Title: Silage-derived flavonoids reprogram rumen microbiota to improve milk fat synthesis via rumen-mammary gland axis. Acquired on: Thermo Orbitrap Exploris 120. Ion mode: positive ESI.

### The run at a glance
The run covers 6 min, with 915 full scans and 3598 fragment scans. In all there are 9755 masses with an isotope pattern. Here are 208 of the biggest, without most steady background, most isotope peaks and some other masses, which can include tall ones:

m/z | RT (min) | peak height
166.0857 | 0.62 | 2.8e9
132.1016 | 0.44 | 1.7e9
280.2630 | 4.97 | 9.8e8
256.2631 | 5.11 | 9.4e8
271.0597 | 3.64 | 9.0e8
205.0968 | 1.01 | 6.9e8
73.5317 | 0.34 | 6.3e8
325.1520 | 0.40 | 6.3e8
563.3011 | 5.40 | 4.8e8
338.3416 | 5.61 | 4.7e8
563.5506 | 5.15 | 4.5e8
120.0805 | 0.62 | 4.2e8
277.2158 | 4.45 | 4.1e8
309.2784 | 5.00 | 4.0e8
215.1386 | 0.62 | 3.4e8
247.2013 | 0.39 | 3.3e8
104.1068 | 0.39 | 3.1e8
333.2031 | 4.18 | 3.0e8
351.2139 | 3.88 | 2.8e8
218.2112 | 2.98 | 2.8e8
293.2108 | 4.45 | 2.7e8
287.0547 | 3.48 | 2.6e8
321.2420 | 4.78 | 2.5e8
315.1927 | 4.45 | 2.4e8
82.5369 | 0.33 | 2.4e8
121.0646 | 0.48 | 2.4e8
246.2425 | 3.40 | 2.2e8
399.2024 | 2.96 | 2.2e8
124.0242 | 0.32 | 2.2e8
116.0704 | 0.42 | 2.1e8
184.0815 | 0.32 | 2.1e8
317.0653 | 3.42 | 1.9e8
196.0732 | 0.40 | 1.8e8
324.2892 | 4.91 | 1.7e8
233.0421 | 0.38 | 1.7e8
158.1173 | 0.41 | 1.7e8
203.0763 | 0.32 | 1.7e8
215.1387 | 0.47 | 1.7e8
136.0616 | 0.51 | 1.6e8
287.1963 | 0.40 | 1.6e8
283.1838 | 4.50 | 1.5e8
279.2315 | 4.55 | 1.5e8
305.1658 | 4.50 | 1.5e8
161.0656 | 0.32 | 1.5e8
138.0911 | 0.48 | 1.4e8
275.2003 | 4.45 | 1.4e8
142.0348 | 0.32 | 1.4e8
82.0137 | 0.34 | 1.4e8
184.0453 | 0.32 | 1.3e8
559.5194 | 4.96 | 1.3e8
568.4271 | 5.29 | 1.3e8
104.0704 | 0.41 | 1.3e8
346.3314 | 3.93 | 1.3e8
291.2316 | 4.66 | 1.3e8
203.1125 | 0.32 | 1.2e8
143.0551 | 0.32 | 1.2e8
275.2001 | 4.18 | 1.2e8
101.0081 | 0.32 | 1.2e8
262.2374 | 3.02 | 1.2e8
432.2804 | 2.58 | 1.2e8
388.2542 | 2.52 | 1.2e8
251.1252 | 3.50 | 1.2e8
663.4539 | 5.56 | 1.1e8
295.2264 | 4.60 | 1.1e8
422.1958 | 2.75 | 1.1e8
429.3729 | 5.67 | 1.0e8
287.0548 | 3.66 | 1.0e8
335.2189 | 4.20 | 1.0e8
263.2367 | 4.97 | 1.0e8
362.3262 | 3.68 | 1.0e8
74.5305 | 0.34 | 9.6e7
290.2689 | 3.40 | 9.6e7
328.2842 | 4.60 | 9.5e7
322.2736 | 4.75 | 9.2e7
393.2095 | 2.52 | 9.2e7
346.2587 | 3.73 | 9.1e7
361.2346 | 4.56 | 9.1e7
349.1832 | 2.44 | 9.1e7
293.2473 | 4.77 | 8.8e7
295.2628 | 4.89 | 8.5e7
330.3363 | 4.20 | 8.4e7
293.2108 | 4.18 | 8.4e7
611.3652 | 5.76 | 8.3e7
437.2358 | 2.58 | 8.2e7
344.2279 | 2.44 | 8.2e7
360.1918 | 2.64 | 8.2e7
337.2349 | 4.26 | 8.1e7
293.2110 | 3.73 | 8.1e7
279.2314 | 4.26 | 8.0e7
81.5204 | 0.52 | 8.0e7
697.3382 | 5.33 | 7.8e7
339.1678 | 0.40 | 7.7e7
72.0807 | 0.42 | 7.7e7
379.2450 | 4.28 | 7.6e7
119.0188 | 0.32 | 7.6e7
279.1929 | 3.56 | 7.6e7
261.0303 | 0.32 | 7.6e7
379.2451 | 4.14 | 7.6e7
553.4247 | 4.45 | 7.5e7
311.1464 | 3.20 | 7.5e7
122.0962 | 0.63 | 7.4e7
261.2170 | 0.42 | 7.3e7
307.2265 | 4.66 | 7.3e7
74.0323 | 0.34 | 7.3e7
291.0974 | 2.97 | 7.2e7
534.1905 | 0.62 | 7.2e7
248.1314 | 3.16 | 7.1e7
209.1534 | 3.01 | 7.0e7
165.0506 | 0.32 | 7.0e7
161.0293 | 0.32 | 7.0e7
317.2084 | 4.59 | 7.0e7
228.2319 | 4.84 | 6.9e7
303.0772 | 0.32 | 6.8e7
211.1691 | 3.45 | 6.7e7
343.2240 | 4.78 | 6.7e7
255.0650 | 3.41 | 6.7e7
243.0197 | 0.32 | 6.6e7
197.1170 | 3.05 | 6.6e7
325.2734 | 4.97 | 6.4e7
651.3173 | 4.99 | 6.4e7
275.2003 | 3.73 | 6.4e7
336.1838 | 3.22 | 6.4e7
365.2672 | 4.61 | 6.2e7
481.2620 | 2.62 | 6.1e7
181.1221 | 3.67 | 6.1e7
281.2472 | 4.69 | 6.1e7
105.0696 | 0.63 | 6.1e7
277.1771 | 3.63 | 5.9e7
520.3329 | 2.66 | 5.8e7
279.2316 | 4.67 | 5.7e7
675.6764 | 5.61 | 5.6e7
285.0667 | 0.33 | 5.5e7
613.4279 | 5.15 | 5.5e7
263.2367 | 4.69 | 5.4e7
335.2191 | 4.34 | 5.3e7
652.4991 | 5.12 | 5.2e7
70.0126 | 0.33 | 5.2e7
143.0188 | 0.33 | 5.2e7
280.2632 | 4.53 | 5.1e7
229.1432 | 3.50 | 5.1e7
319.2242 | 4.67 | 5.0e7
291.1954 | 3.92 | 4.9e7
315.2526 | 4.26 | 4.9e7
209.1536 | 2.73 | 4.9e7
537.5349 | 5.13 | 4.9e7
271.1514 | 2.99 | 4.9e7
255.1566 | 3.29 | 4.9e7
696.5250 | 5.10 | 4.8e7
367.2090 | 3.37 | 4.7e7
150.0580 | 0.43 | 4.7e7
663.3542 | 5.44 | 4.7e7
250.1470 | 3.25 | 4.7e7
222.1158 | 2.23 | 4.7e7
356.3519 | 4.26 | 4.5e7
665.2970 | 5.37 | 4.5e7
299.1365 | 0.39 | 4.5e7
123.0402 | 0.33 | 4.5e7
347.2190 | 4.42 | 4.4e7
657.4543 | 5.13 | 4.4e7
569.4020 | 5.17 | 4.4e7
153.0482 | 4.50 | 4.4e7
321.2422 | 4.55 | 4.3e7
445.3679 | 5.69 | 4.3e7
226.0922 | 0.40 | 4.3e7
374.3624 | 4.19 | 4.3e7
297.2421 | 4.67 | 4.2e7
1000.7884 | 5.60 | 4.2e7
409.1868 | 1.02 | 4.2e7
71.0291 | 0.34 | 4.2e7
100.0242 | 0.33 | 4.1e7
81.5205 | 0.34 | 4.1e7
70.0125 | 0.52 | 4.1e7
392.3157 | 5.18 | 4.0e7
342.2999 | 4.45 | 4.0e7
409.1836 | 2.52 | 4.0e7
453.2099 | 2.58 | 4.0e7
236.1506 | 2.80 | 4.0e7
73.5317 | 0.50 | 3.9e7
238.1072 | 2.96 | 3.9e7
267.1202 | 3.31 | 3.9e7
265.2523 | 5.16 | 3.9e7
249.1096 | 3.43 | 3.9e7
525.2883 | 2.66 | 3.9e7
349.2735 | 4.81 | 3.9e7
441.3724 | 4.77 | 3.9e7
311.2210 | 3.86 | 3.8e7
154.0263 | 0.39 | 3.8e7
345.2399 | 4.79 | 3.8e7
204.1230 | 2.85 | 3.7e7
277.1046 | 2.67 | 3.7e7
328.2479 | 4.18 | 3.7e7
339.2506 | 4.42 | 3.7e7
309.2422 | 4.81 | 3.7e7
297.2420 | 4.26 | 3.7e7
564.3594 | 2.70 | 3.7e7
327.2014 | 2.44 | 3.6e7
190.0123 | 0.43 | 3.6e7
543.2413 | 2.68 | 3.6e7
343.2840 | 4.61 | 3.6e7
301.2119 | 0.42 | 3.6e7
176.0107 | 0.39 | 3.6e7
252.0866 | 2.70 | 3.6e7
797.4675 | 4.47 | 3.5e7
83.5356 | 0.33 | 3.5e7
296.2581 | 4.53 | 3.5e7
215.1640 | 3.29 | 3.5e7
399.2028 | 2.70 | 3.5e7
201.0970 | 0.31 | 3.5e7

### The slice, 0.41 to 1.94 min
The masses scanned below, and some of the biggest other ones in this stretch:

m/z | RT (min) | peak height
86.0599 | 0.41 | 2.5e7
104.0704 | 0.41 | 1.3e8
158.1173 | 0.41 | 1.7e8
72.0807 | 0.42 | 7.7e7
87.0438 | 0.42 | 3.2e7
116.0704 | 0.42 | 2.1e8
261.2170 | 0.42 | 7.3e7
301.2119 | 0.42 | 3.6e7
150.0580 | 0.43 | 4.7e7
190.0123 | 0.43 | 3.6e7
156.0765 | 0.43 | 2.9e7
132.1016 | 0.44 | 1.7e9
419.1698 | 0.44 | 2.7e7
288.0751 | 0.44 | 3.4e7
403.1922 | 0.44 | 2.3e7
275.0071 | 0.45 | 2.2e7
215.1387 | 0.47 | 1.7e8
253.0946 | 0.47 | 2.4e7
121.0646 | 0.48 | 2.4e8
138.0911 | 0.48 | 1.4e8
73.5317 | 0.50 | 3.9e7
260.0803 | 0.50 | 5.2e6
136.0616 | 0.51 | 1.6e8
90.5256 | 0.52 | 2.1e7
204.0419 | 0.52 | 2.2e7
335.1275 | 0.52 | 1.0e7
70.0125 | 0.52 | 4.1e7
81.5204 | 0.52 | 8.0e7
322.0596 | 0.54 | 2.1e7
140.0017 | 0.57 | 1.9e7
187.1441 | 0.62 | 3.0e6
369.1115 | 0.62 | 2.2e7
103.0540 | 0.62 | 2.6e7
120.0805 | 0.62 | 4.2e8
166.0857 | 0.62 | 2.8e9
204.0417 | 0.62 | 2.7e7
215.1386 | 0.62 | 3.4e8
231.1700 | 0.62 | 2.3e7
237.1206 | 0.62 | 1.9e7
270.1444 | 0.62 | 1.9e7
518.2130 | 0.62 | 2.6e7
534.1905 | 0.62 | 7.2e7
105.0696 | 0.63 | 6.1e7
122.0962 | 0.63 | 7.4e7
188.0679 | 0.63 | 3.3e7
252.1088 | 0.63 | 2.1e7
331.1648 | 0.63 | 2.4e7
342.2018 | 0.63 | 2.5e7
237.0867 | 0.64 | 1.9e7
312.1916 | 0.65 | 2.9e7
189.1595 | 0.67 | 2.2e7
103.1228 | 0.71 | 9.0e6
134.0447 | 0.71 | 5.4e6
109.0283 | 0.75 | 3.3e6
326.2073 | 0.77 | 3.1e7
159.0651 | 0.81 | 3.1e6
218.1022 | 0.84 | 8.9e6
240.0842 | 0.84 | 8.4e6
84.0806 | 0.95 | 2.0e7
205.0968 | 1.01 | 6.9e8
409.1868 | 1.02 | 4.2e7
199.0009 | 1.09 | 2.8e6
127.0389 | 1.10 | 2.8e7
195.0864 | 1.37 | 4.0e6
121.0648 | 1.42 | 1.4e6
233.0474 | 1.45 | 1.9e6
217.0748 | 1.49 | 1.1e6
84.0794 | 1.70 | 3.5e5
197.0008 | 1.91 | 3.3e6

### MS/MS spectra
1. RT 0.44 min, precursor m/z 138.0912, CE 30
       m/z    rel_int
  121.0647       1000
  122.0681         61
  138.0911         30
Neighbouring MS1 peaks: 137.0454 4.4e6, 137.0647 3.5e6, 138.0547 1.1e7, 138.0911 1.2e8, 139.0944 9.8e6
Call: Composition C8H12NO+; not identified further. Confidence 1.00.
Peak formulas, by exact mass:
  121.0647: C8H9O+
  138.0911: C8H12NO+ (precursor)

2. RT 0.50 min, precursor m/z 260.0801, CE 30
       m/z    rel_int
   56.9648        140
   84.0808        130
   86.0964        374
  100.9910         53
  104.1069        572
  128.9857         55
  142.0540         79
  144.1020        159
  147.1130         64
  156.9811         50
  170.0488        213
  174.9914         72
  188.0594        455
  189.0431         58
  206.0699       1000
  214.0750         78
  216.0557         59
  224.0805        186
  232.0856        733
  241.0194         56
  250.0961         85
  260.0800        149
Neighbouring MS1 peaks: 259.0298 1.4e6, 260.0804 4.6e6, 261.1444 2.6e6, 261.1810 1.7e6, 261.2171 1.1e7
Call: Likely metal adduct ion. Confidence 0.57.

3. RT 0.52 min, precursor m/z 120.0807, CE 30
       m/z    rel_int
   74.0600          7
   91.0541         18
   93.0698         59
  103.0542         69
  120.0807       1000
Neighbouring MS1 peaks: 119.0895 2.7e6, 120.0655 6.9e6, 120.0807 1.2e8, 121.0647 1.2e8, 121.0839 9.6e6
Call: Composition C8H10N+; not identified further. Possibly formed in the source. Confidence 1.00.
Peak formulas, by exact mass:
  91.0541: C7H7+
  93.0698: C7H9+
  103.0542: C8H7+
  120.0807: C8H10N+ (precursor)

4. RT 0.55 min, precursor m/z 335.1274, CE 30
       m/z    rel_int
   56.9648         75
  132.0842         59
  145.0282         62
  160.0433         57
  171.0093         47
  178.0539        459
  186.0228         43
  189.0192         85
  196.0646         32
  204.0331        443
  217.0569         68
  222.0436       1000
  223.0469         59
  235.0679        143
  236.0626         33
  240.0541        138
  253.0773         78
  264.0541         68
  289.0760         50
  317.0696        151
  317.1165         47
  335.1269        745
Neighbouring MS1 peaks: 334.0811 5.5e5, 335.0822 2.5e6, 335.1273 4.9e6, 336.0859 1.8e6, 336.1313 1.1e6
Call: Ranked ion formulas (unconfirmed): C13H23N2O6S+, score 0.10.

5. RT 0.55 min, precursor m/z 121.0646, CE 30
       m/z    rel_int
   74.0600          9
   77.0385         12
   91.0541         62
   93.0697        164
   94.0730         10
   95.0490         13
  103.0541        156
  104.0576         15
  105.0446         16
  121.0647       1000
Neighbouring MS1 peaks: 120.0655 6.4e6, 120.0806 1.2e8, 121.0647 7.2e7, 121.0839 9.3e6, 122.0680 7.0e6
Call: Elutes with scan 1, whose fragments include this mass, so it may be a piece formed before the scan. Going by this scan only: Composition C8H9O+; not identified further. Confidence 1.00.
Peak formulas, by exact mass:
  77.0385: C6H5+
  91.0541: C7H7+
  93.0697: C7H9+
  95.0490: C6H7O+
  103.0541: C8H7+
  121.0647: C8H9O+ (precursor)

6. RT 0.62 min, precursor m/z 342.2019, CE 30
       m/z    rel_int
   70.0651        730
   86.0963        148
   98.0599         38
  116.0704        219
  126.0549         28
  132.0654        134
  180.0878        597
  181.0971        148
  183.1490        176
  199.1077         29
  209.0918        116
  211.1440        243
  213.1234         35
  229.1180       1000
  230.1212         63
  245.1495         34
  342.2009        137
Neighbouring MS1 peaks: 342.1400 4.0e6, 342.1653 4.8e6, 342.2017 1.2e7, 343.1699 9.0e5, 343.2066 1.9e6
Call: C16H28N3O5+; most likely C16H27N3O5 as [M+H]+. No structure assigned. Confidence 1.00. Likely class: Carboxylic acids and derivatives.
Peak formulas, by exact mass:
  70.0651: C4H8N+
  86.0963: C5H12N+
  116.0704: C5H10NO2+
  132.0654: C5H10NO3+
  181.0971: C9H13N2O2+
  183.1490: C10H19N2O+
  209.0918: C10H13N2O3+
  211.1440: C11H19N2O2+
  229.1180: C10H17N2O4+
  342.2009: C16H28N3O5+ (precursor)
Candidates for C16H27N3O5 [M+H]+, with the chance of each:
  CC(C)CC(N)C(=O)N1CCCC1C(=O)N1CC(O)CC1C(=O)O (9%)
  CCC(C)C(N)C(=O)N1CCCC1C(=O)N1CC(O)CC1C(=O)O (in silico) (3%)
  not listed (88%)

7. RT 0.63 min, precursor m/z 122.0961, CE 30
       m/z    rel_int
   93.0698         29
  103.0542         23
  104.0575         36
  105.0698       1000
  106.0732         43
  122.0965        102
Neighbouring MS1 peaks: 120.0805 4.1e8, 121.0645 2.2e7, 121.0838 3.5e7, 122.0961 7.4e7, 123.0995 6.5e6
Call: Composition C8H12N+; not identified further. Confidence 1.00.
Peak formulas, by exact mass:
  105.0698: C8H9+
  122.0965: C8H12N+ (precursor)

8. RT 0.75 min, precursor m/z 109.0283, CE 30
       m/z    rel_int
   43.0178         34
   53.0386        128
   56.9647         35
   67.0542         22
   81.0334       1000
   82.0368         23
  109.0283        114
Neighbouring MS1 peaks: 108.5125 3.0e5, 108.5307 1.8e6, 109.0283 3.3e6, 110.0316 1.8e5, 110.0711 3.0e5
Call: C6H5O2+; most likely C6H4O2 as [M+H]+. No structure assigned. Confidence 0.70.
Peak formulas, by exact mass:
  53.0386: C4H5+
  81.0334: C5H5O+
  109.0283: C6H5O2+ (precursor)
Candidates for C6H4O2 [M+H]+, with the chance of each:
  1,4-benzoquinone, O=C1C=CC(=O)C=C1 (31%)
  1,2-Benzoquinone, O=C1C=CC=CC1=O (6%)
  not listed (63%)

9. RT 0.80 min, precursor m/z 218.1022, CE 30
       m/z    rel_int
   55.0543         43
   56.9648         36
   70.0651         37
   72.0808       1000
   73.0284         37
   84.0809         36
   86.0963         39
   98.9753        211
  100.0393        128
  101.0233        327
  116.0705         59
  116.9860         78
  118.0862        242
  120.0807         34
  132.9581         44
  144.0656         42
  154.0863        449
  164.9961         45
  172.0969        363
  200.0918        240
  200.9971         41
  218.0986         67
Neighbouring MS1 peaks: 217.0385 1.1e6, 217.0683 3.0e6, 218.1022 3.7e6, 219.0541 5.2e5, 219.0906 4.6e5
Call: [M+H]+ of C9H15NO5, probably 2-(3-carboxypropanoylamino)-3-methylbutanoic acid, CC(C)C(NC(=O)CCC(=O)O)C(=O)O. Confidence 0.70.
Peak formulas, by exact mass:
  55.0543: C4H7+
  72.0808: C4H10N+ valine immonium
  100.0393: C4H6NO2+
  101.0233: C4H5O3+ (piece *C(=O)CCC(=O)O)
  116.0705: C5H10NO2+ (piece *NC(C(=O)O)C(C)C)
  118.0862: C5H12NO2+ (piece *NC(C(=O)O)C(C)C)
  144.0656: C6H10NO3+ (piece *C(=O)NC(C(=O)O)C(C)C)
  154.0863: C8H12NO2+
  172.0969: C8H14NO3+
  200.0918: C9H14NO4+
Candidates for C9H15NO5 [M+H]+, with the chance of each:
  2-(3-carboxypropanoylamino)-3-methylbutanoic acid, CC(C)C(NC(=O)CCC(=O)O)C(=O)O (70%)
  not listed (30%)

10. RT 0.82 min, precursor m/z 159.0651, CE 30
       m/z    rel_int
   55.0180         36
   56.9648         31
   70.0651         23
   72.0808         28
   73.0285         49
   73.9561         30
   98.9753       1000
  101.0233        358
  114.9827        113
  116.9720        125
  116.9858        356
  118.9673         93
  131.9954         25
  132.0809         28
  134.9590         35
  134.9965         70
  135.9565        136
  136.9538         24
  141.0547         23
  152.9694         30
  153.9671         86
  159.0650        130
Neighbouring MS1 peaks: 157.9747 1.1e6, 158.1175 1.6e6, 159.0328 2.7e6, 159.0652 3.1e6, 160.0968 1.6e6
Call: Tentative composition C7H11O4+. This spectrum alone may not be enough to confirm it. Much of the strong signal is not assigned to this ion. The spectrum may be mixed.

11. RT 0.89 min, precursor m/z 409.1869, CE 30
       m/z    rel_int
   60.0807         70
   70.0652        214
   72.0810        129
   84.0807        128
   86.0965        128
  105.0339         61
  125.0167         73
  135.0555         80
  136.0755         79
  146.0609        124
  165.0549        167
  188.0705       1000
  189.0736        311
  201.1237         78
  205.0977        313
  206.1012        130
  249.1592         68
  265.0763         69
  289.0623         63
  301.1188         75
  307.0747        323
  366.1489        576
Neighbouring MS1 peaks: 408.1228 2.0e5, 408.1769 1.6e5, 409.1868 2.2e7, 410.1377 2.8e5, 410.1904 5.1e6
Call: Composition C22H25N4O4+; not identified further. Confidence 0.93.
Peak formulas, by exact mass:
  60.0807: C3H10N+
  70.0652: C4H8N+
  72.0810: C4H10N+
  84.0807: C5H10N+
  86.0965: C5H12N+
  105.0339: C7H5O+
  135.0555: C7H7N2O+
  136.0755: C8H10NO+
  146.0609: C9H8NO+
  165.0549: C9H9O3+
  188.0705: C11H10NO2+
  201.1237: C9H17N2O3+
  205.0977: C11H13N2O2+
  249.1592: C14H21N2O2+
  301.1188: C16H17N2O4+
Candidates for C11H12N2O2 [2M+H]+, with the chance of each:
  Tryptophan, NC(Cc1c[nH]c2ccccc12)C(=O)O (15%)
  not listed (85%)

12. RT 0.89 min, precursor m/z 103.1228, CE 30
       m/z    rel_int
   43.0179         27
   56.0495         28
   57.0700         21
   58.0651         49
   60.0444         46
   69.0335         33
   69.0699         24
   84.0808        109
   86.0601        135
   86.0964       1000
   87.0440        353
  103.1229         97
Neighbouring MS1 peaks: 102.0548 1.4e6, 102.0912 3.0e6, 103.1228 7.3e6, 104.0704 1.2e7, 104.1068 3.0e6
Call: Cadaverine, NCCCCCN; C5H14N2, [M+H]+. No standard was run. Confidence 0.91. Likely class: Organonitrogen compounds.
Peak formulas, by exact mass:
  58.0651: C3H8N+
  86.0964: C5H12N+
  103.1229: C5H15N2+ (precursor)
Candidates for C5H14N2 [M+H]+, with the chance of each:
  Cadaverine, NCCCCCN (91%)
  not listed (9%)

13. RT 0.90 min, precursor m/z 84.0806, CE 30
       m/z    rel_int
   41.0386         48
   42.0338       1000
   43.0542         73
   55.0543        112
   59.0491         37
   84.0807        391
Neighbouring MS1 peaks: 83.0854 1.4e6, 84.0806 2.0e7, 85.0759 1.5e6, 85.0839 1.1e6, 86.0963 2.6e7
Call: Composition C5H10N+; not identified further. Confidence 0.99.
Peak formulas, by exact mass:
  41.0386: C3H5+
  42.0338: C2H4N+
  43.0542: C3H7+
  55.0543: C4H7+
  84.0807: C5H10N+ (precursor)

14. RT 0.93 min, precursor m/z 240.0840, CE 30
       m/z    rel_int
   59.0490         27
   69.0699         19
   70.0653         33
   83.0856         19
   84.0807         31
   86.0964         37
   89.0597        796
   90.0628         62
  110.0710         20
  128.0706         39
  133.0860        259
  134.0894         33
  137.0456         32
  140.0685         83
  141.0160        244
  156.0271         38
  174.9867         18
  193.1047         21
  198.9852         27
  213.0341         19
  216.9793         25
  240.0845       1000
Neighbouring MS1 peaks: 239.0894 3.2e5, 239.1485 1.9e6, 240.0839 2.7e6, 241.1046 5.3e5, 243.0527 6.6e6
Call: Appears at about the same time as scan 9, and together they fit one molecule, C9H15NO5, as [M+H]+ there and [M+Na]+ here. That would make the ion C9H15NNaO5+.
Peak formulas, by exact mass:
  70.0653: C4H8N+
  86.0964: C5H12N+
  89.0597: C4H9O2+
  128.0706: C6H10NO2+
  133.0860: C6H13O3+
  140.0685: C5H11NNaO2+
  141.0160: C4H6NaO4+
  156.0271: C4H7NNaO4+
  240.0845: C9H15NNaO5+ (precursor)
Candidates for C9H15NO5 [M+Na]+, with the chance of each:
  2-(3-carboxypropanoylamino)-3-methylbutanoic acid, CC(C)C(NC(=O)CCC(=O)O)C(=O)O (28%)
  not listed (72%)

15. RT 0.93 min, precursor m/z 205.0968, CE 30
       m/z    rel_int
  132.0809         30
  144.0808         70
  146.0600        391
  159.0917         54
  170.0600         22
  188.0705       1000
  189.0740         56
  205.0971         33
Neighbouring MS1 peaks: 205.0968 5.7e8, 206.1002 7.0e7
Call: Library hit: Tryptophan; C11H12N2O2; [M+H]+; c1cccc2c(CC(N)C(=O)O)c[nH]c12. Could also be O=C(O)CNCc1c[nH]c2ccccc12.
Peak formulas, by exact mass:
  132.0809: C9H10N+
  144.0808: C10H10N+
  146.0600: C9H8NO+
  159.0917: C10H11N2+
  170.0600: C11H8NO+
  188.0705: C11H10NO2+
  205.0971: C11H13N2O2+ (precursor)

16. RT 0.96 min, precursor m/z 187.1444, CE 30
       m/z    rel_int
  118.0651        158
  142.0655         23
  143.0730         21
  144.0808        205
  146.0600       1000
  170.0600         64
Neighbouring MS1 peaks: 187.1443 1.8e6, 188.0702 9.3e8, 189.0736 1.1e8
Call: No confident match or formula.

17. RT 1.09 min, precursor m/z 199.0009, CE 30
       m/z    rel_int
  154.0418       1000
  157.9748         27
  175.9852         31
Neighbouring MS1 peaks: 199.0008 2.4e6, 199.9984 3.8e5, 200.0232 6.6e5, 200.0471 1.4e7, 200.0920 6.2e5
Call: Likely inorganic or metal-containing ion. This scan alone may not settle the call. Confidence 0.78.

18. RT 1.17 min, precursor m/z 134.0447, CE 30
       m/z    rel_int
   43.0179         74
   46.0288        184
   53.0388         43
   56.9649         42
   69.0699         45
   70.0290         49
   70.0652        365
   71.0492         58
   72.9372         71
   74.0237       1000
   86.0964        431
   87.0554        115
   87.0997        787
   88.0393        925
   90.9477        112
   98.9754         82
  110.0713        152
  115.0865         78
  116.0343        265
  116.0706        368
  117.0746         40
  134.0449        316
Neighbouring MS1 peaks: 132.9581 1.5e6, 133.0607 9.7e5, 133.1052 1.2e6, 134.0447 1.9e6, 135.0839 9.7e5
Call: [M+H]+ of C4H7NO4, probably Aspartic acid, NC(CC(=O)O)C(=O)O. Confidence 0.77.
Peak formulas, by exact mass:
  43.0179: C2H3O+
  46.0288: CH4NO+
  70.0290: C3H4NO+
  74.0237: C2H4NO2+
  88.0393: C3H6NO2+
  116.0343: C4H6NO3+
  134.0449: C4H8NO4+ (precursor)
Candidates for C4H7NO4 [M+H]+, with the chance of each:
  Aspartic acid, NC(CC(=O)O)C(=O)O (77%)
  not listed (23%)

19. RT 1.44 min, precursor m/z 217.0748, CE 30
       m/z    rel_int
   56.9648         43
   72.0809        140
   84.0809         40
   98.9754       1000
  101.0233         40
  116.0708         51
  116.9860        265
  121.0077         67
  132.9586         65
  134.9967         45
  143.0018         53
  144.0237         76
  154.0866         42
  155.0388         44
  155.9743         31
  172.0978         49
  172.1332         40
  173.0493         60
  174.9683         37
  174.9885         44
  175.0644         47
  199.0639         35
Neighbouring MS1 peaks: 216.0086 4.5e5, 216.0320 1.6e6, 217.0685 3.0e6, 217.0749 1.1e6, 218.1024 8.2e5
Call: Reads as calcium adduct ion (CaC9H16NONa+). Confidence 0.50. The spectrum may be mixed.

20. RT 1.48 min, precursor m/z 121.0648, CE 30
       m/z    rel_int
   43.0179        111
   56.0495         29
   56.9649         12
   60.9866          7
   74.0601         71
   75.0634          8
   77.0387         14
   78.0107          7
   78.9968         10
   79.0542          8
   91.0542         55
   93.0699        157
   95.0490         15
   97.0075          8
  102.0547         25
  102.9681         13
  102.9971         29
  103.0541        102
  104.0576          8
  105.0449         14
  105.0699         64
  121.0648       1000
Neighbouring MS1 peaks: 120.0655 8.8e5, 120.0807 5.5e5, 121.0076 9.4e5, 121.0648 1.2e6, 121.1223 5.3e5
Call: Composition C8H9O+; not identified further. Possibly formed in the source. Confidence 1.00.
Peak formulas, by exact mass:
  43.0179: C2H3O+
  77.0387: C6H5+
  79.0542: C6H7+
  91.0542: C7H7+
  93.0699: C7H9+
  95.0490: C6H7O+
  103.0541: C8H7+
  121.0648: C8H9O+ (precursor)

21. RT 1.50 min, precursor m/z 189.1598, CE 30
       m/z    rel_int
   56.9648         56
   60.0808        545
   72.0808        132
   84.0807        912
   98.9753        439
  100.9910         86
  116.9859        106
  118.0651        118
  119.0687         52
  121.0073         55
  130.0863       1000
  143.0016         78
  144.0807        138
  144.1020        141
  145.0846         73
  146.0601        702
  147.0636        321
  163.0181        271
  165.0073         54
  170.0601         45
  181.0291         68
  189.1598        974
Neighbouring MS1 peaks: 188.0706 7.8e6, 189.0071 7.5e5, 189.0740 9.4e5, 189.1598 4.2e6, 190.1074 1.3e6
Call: Composition C9H21N2O2+; not identified further. Confidence 0.99. Likely class: Carboxylic acids and derivatives.
Peak formulas, by exact mass:
  60.0808: C3H10N+
  72.0808: C4H10N+
  84.0807: C5H10N+
  130.0863: C6H12NO2+
  144.1020: C7H14NO2+
  189.1598: C9H21N2O2+ (precursor)

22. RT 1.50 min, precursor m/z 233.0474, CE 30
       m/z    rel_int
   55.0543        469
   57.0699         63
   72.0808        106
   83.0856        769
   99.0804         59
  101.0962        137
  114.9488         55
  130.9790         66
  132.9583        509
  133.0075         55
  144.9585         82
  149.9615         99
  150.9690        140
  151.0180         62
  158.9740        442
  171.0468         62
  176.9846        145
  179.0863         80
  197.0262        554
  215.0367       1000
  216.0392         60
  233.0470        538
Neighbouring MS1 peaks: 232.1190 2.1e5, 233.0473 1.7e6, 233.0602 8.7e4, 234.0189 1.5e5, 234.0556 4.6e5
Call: Level 4: C9H12O5S | [M+H]+.
Peak formulas, by exact mass:
  55.0543: C4H7+
  57.0699: C4H9+
  83.0856: C6H11+
  99.0804: C6H11O+
  101.0962: C6H13O+
  130.9790: C4H3O3S+
  132.9583: C3HO4S+
  144.9585: C4HO4S+
  150.9690: C3H3O5S+
  158.9740: C5H3O4S+
  171.0468: C8H11O2S+
  176.9846: C5H5O5S+
  197.0262: C9H9O3S+
  215.0367: C9H11O4S+
  233.0470: C9H13O5S+ (precursor)

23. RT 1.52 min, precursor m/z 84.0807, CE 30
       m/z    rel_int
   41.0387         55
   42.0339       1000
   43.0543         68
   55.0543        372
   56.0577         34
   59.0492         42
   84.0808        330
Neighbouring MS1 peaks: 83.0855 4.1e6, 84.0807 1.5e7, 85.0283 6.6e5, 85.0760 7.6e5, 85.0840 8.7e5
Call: Composition C5H10N+; not identified further. Confidence 0.99.
Peak formulas, by exact mass:
  41.0387: C3H5+
  42.0339: C2H4N+
  43.0543: C3H7+
  55.0543: C4H7+
  84.0808: C5H10N+ (precursor)

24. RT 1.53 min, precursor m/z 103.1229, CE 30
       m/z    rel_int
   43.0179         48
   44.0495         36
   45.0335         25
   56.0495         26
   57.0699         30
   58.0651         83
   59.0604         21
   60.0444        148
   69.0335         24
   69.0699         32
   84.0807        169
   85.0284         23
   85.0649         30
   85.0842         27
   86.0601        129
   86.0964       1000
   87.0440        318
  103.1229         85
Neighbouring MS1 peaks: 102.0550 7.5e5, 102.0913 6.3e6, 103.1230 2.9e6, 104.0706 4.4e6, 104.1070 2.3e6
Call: Cadaverine, NCCCCCN; C5H14N2, [M+H]+. No standard was run. Confidence 0.91.
Peak formulas, by exact mass:
  58.0651: C3H8N+
  86.0964: C5H12N+
  103.1229: C5H15N2+ (precursor)
Candidates for C5H14N2 [M+H]+, with the chance of each:
  Cadaverine, NCCCCCN (91%)
  not listed (9%)

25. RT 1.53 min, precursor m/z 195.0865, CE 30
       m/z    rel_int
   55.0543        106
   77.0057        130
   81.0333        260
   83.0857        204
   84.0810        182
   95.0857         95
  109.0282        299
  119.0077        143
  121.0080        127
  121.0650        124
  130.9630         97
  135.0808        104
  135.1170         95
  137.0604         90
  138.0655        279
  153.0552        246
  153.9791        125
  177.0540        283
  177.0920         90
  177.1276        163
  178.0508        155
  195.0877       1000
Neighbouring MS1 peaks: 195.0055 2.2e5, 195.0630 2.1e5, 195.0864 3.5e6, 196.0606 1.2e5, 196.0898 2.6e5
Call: Low-mass fragments fit 138.0655 C6H8N3O+, 84.0810 C5H10N+, 55.0543 C4H7+.

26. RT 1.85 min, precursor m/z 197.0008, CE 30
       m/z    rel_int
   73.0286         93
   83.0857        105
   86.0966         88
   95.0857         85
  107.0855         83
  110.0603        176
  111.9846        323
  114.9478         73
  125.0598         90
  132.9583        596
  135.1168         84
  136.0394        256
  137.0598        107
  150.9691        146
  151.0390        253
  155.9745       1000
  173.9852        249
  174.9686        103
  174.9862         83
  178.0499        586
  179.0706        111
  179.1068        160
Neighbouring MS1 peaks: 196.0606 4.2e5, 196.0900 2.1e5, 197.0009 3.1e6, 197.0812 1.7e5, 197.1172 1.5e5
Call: Likely metal adduct ion. Confidence 0.75.

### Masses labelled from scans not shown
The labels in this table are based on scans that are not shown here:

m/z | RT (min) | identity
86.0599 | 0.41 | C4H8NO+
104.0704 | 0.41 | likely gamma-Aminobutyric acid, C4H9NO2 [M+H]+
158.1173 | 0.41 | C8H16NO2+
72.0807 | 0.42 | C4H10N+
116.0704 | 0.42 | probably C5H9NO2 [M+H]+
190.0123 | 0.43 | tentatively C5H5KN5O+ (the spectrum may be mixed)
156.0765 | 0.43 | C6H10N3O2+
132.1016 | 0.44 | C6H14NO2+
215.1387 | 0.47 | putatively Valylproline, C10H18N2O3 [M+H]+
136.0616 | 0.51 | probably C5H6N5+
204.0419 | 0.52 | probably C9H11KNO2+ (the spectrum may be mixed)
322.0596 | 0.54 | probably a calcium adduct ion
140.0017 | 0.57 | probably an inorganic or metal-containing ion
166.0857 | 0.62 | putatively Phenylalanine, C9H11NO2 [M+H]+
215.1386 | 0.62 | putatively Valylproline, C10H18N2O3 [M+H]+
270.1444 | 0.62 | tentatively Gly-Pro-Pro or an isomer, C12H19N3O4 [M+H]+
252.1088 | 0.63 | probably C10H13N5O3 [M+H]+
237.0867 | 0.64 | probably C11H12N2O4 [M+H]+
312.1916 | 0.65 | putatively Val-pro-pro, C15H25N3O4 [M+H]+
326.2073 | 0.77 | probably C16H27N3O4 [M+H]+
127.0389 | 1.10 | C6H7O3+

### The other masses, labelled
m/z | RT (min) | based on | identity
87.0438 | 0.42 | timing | probably [M+H-NH3]+ of the molecule that gives 104.0704 (likely gamma-Aminobutyric acid)
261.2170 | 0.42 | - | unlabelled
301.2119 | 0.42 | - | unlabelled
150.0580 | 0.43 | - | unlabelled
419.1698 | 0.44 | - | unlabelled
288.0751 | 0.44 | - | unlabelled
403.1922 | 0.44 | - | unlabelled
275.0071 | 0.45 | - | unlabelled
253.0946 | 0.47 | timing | probably [M+K]+ of the molecule that gives 215.1387 (putatively Valylproline)
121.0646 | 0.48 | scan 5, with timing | C8H9O+, probably an in-source fragment of the molecule that gives 138.0911 (C8H12NO+)
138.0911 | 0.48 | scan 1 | C8H12NO+
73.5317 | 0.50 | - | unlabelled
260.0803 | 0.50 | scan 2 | probably a metal adduct ion
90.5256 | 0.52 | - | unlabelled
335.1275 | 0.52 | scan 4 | unlabelled
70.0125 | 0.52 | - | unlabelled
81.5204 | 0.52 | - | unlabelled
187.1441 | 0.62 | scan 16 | unlabelled
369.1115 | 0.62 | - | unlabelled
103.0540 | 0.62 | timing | probably an in-source fragment of the molecule that gives 120.0805 (C8H10N+)
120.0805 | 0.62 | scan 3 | C8H10N+
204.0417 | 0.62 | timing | probably [M+K]+ of the molecule that gives 166.0857 (putatively Phenylalanine)
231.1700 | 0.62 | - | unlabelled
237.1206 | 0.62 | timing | probably [M+Na]+ of the molecule that gives 215.1386 (putatively Valylproline)
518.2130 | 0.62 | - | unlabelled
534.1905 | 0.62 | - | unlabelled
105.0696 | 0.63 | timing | probably an in-source fragment of the molecule that gives 122.0962 (C8H12N+)
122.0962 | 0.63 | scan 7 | C8H12N+
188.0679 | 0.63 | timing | probably [M+Na]+ of the molecule that gives 166.0857 (putatively Phenylalanine)
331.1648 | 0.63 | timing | probably [2M+H]+ of the molecule that gives 166.0857 (putatively Phenylalanine)
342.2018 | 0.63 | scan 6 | probably C16H27N3O5 [M+H]+
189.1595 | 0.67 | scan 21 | C9H21N2O2+
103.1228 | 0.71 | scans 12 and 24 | Cadaverine, C5H14N2 [M+H]+
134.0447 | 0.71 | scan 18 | likely Aspartic acid, C4H7NO4 [M+H]+
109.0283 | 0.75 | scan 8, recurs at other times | probably C6H4O2 [M+H]+ (perhaps background, or a peak's tail)
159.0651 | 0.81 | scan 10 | tentatively C7H11O4+ (the spectrum may be mixed)
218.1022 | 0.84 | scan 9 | likely 2-(3-carboxypropanoylamino)-3-methylbutanoic acid, C9H15NO5 [M+H]+
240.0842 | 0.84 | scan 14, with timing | probably [M+Na]+ of the molecule that gives 218.1022 (C9H15NO5)
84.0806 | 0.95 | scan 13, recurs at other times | C5H10N+ (perhaps background, or a peak's tail)
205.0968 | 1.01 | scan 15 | putatively Tryptophan or an isomer, C11H12N2O2 [M+H]+
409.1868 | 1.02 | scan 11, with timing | probably [2M+H]+ of the molecule that gives 205.0968 (putatively Tryptophan or an isomer)
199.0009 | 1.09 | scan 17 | probably an inorganic or metal-containing ion
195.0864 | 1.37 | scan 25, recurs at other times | unlabelled (perhaps background, or a peak's tail)
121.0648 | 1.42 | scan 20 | C8H9O+
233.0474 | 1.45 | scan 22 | probably C9H12O5S [M+H]+
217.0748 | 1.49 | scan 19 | probably a calcium adduct ion
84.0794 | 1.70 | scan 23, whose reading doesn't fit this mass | unlabelled
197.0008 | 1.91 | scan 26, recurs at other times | probably a metal adduct ion (perhaps background, or a peak's tail)

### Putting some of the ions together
- At 0.41 min, 2 masses probably come from one molecule, likely gamma-Aminobutyric acid (C4H9NO2): 104.0704 [M+H]+ and 87.0438 [M+H-NH3]+.
- At 0.47 min, 2 masses probably come from one molecule, putatively Valylproline (C10H18N2O3): 215.1387 [M+H]+ and 253.0946 [M+K]+.
- At 0.62 min, 4 masses probably come from one molecule, putatively Phenylalanine (C9H11NO2): 166.0857 [M+H]+, 188.0679 [M+Na]+, 204.0417 [M+K]+ and 331.1648 [2M+H]+.
- At 0.62 min, 2 masses probably come from one molecule, putatively Valylproline (C10H18N2O3): 215.1386 [M+H]+ and 237.1206 [M+Na]+.
- At 0.84 min, 2 masses probably come from one molecule, likely 2-(3-carboxypropanoylamino)-3-methylbutanoic acid (C9H15NO5): 218.1022 [M+H]+ and 240.0842 [M+Na]+.
- At 1.01 min, 2 masses probably come from one molecule, putatively Tryptophan or an isomer (C11H12N2O2): 205.0968 [M+H]+ and 409.1868 [2M+H]+.